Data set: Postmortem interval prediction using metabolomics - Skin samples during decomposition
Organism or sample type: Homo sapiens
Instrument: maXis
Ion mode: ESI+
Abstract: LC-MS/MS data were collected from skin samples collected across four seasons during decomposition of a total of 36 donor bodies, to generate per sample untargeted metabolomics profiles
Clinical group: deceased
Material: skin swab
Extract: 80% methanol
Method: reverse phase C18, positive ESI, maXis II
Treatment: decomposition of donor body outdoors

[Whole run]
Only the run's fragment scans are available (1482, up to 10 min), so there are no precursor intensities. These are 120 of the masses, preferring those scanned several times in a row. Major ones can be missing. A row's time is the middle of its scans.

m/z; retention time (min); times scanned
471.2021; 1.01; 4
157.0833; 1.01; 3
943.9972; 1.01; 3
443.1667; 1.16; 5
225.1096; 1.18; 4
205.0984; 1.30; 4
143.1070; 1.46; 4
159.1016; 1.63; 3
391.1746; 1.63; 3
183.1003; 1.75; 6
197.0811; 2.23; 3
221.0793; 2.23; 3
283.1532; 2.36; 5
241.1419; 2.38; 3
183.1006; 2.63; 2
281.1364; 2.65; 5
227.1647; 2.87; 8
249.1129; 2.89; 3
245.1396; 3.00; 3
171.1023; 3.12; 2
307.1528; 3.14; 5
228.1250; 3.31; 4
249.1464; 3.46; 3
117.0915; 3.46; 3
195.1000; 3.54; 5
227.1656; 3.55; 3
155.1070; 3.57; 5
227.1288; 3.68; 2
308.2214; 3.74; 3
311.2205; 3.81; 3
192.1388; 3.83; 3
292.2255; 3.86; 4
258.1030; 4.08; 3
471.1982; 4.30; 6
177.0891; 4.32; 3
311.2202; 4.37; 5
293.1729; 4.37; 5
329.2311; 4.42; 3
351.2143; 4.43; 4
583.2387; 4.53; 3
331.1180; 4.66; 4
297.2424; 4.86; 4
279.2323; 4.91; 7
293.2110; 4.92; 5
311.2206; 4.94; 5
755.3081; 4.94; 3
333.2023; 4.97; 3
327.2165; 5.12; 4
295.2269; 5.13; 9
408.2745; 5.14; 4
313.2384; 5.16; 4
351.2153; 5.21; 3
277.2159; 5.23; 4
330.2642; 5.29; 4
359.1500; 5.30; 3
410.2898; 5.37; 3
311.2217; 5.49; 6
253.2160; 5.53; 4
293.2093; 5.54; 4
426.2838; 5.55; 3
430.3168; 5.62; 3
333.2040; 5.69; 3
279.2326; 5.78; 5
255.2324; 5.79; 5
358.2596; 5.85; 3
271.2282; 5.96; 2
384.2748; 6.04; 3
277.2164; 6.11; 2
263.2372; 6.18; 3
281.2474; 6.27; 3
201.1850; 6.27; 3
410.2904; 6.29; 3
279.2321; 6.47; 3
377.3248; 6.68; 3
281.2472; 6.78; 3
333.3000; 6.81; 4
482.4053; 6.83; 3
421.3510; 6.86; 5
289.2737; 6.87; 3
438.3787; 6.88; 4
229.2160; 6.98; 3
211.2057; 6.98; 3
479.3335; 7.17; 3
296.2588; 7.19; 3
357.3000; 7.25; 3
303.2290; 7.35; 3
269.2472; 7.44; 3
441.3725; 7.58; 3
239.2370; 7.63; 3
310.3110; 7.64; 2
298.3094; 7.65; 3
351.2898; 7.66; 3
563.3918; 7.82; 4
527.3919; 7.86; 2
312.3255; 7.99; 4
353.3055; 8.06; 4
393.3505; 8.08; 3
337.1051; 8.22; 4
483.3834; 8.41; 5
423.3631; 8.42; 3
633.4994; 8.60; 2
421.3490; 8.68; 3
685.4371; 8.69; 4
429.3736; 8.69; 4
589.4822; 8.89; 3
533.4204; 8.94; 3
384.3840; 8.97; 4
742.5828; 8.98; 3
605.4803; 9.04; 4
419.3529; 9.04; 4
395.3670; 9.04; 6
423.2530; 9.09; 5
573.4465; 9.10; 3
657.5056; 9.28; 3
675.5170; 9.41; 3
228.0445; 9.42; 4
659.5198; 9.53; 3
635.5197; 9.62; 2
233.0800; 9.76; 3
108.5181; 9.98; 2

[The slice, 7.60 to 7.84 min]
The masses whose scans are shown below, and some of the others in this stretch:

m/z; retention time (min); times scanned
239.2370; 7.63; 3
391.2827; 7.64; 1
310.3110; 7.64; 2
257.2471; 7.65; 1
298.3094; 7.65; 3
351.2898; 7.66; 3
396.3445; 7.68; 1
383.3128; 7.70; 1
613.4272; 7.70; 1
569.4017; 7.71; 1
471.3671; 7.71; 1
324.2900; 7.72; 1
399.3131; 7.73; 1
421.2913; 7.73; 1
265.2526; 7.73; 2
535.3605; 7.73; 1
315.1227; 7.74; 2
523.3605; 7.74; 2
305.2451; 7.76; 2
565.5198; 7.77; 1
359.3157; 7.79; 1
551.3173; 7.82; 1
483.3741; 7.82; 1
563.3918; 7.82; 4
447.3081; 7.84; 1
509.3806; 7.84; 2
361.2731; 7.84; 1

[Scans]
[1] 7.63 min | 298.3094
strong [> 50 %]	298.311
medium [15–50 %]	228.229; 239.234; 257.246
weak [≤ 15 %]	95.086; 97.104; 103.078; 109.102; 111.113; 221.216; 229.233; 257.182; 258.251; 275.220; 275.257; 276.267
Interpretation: Tentative composition C19H40NO+.

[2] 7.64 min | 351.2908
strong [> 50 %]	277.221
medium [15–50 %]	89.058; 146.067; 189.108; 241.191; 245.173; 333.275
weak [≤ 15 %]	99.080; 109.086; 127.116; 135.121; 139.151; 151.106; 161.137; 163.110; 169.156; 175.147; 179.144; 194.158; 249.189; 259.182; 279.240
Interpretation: Fragments with one fitting formula: 151.106 C5H15N2O3+, 89.058 C4H9O2+. Often a marker: 89.058 (polyethylene glycol unit); isomers are possible. No formula scored well. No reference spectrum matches.

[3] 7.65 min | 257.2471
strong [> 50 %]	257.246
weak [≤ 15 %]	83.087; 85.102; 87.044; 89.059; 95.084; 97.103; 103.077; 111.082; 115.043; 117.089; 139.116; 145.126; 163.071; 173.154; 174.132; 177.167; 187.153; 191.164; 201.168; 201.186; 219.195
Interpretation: Ion formula C16H33O2+; adduct and structure open. Likely class: Fatty Acyls.
Peaks:
  257.246 precursor
  201.186 C12H25O2+ loss of C4H8
  173.154 C10H21O2+ loss of C6H12
  111.082 C7H11O+
  103.077 C5H11O2+ loss of C11H22
  95.084 C7H11+
  87.044 C4H7O2+ loss of C12H26
  85.102 C6H13+ loss of C10H20O2
  83.087 C6H11+ loss of C10H22O2
Structure candidates for C16H32O2 [M+H]+, most likely first:
  Methyl pentadecanoate, CCCCCCCCCCCCCCC(=O)OC (0.46)
  Palmitic acid, CCCCCCCCCCCCCCCC(=O)O (0.03)
  Ethyl myristate, CCCCCCCCCCCCCC(=O)OCC (0.03)
  not listed (0.48)

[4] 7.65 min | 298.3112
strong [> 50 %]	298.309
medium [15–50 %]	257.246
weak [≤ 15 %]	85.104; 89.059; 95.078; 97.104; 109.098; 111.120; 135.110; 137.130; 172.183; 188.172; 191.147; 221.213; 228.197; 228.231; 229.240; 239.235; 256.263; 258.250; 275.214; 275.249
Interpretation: Tentative composition C19H40NO+.

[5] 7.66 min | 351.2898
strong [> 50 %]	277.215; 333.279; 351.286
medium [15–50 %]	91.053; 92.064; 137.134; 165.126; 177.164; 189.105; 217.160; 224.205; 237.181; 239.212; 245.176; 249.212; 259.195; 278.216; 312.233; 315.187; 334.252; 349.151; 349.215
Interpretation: Tentative composition C22H39O3+.

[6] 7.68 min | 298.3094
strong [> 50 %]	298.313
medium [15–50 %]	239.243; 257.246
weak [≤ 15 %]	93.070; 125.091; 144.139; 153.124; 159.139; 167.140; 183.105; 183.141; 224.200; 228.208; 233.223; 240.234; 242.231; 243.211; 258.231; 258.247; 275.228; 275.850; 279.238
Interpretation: Tentative composition C19H40NO+.

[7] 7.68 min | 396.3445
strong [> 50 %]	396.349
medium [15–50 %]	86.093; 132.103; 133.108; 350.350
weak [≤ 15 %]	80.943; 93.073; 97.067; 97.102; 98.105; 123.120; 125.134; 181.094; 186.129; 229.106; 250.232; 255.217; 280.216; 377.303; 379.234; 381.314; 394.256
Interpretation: Ion formula C24H46NO3+; adduct and structure open. A better scan would help confirm this.

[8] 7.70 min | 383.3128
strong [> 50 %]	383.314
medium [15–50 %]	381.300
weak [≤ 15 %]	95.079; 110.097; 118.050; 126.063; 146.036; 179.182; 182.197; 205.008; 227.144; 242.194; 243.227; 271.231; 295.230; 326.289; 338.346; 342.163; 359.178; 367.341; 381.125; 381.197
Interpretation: Fragments with one fitting formula: 118.050 C4H8NO3+, 110.097 C7H12N+. No formula scored well. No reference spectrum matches.

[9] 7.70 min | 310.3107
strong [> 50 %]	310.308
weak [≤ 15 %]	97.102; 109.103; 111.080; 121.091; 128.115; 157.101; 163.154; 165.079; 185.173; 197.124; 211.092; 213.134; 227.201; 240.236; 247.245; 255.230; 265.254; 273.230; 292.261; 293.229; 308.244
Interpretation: Tentative composition C20H40NO+. A better scan would help confirm this.

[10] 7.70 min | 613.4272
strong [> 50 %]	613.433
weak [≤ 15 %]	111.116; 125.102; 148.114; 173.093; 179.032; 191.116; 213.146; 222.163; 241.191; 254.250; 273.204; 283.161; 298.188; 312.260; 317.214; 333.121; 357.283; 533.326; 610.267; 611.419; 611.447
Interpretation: Tentative composition C32H62NaO9+. This ion alone may not settle the call.

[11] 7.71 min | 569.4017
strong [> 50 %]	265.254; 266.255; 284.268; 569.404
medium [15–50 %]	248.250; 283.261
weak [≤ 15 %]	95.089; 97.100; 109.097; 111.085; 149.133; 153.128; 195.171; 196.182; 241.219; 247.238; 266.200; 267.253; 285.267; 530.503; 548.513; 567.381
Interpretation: C30H58NaO8+; most likely C30H58O8 as [M+Na]+. No structure assigned. This ion alone may not settle the call.
Peaks:
  569.404 precursor
  283.261 C18H35O2+
  265.254 C18H33O+
  241.219 C15H29O2+
  195.171 C11H24NaO+
  153.128 C10H17O+
  149.133 C11H17+
  97.100 C7H13+

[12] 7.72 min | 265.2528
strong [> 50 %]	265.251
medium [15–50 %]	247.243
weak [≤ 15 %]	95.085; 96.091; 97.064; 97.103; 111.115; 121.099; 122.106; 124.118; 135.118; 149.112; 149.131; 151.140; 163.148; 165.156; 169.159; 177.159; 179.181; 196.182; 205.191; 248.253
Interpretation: C18H33O+; most likely C18H34O2 as [M+H-H2O]+. No structure assigned.
Peaks:
  265.251 precursor
  247.243 C18H31+ loss of H2O
  179.181 C13H23+ loss of C5H10O
  169.159 C11H21O+ loss of C7H12
  163.148 C12H19+ loss of C6H14O
  149.131 C11H17+ loss of C7H16O
  135.118 C10H15+ loss of C8H18O
  111.115 C8H15+ loss of C10H18O
  97.064 C6H9O+ loss of C12H24
  95.085 C7H11+ loss of C11H22O

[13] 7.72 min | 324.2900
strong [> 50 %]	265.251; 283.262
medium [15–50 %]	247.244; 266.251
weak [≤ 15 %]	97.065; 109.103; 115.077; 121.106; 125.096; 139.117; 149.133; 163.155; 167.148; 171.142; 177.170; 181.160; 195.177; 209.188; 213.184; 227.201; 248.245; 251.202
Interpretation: Tentative composition C20H38NO2+.
Peaks:
  283.262 C18H35O2+ loss of C2H3N
  266.251 C17H32NO+ loss of C3H6O
  265.251 C18H33O+ loss of C2H5NO
  251.202 C16H27O2+ loss of C4H11N
  247.244 C18H31+ loss of C2H7NO2
  227.201 C14H27O2+ loss of C6H11N
  213.184 C13H25O2+ loss of C7H13N
  209.188 C14H25O+ loss of C6H13NO
  195.177 C13H23O+ loss of C7H15NO
  181.160 C12H21O+ loss of C8H17NO
  149.133 C11H17+ loss of C9H21NO2
  125.096 C8H13O+ loss of C12H25NO
  109.103 C8H13+
  97.065 C6H9O+

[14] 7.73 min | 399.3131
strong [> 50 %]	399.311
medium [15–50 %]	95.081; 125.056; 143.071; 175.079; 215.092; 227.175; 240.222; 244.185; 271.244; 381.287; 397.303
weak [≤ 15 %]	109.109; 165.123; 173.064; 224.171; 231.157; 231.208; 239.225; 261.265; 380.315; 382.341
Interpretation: Tentative composition C23H43O5+. A better scan would help confirm this. Some main peaks are unassigned, so the spectrum may be mixed.

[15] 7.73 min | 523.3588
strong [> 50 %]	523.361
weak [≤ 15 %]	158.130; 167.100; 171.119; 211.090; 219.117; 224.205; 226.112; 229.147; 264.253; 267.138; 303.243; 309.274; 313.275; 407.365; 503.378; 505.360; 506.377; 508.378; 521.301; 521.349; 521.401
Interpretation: Ion formula C28H52NaO7+; adduct and structure open. This ion alone may not settle the call.

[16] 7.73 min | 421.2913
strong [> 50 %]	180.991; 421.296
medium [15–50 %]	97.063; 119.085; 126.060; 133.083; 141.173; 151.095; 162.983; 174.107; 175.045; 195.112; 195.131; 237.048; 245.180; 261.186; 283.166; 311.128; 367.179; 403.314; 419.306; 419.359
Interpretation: Tentative composition C23H42NaO5+. This ion alone may not settle the call. Some main peaks are unassigned, so the spectrum may be mixed.

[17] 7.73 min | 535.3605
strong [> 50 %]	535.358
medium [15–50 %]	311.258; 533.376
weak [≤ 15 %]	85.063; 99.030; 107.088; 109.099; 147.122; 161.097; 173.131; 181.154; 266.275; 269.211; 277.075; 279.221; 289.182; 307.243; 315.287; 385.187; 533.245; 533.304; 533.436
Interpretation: Tentative composition C31H51O7+.

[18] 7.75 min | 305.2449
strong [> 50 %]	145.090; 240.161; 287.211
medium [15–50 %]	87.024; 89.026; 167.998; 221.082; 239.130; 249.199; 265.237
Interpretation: No formula scored well. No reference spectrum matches.

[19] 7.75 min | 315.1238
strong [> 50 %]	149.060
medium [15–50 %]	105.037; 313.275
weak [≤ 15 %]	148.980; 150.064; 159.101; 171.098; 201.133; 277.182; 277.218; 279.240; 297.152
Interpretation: Likely Diethylene glycol dibenzoate, O=C(OCCOCCOC(=O)c1ccccc1)c1ccccc1 (C18H18O5, [M+H]+).
Peaks:
  149.060 C9H9O2+ loss of C9H10O3
Structure candidates for C18H18O5 [M+H]+, most likely first:
  Diethylene glycol dibenzoate, O=C(OCCOCCOC(=O)c1ccccc1)c1ccccc1 (0.86)
  not listed (0.14)

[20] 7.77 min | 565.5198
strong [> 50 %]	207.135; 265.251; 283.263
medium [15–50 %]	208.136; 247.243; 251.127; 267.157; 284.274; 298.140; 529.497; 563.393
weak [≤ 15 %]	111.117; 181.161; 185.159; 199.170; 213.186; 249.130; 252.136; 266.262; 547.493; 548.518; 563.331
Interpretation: Comes out with scan 12, and the two masses fit one molecule, C18H34O2, as [M+H-H2O]+ there and [2M+H]+ here. So this ion is probably C36H69O4+.
Peaks:
  529.497 C36H65O2+ loss of 2 H2O
  283.263 C18H35O2+
  265.251 C18H33O+
  247.243 C18H31+
  213.186 C13H25O2+
  199.170 C12H23O2+
  111.117 C8H15+

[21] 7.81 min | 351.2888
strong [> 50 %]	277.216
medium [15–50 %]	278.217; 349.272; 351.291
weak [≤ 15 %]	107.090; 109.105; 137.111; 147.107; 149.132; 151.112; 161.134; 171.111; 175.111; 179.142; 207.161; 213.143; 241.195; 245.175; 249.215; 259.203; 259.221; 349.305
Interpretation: Ion formula C22H39O3+; adduct and structure open.
Peaks:
  351.291 precursor
  277.216 C18H29O2+ loss of C4H10O
  179.142 C12H19O+ loss of C10H20O2
  175.111 C12H15O+
  151.112 C10H15O+
  149.132 C11H17+

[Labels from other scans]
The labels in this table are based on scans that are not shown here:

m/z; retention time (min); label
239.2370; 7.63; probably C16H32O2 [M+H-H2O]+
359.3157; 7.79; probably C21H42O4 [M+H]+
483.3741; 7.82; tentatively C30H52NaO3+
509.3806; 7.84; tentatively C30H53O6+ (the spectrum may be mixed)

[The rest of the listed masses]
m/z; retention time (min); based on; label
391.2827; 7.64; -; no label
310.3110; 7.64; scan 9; tentatively C20H40NO+
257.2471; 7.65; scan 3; C16H33O2+
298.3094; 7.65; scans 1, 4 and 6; tentatively C19H40NO+
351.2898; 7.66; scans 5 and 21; tentatively C22H39O3+
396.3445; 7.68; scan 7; probably C24H46NO3+
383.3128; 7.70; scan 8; no label
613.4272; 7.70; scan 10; tentatively C32H62NaO9+
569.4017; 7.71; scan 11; probably C30H58O8 [M+Na]+
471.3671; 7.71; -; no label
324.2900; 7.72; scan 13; tentatively C20H38NO2+
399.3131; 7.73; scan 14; tentatively C23H43O5+ (the spectrum may be mixed)
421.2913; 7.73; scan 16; tentatively C23H42NaO5+ (the spectrum may be mixed)
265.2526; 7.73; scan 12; probably C18H34O2 [M+H-H2O]+
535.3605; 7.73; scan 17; tentatively C31H51O7+
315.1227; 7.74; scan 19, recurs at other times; likely Diethylene glycol dibenzoate, C18H18O5 [M+H]+, usually a lab contaminant (perhaps background, or a peak's tail)
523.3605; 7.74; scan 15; probably C28H52NaO7+
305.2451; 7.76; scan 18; no label
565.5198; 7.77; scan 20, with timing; probably [2M+H]+ of the molecule that gives 265.2526 (C18H34O2)
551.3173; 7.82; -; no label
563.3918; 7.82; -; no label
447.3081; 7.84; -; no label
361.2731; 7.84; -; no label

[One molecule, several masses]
- At 7.73 min, 2 masses probably come from one molecule, C18H34O2: 265.2526 [M+H-H2O]+ and 565.5198 [2M+H]+.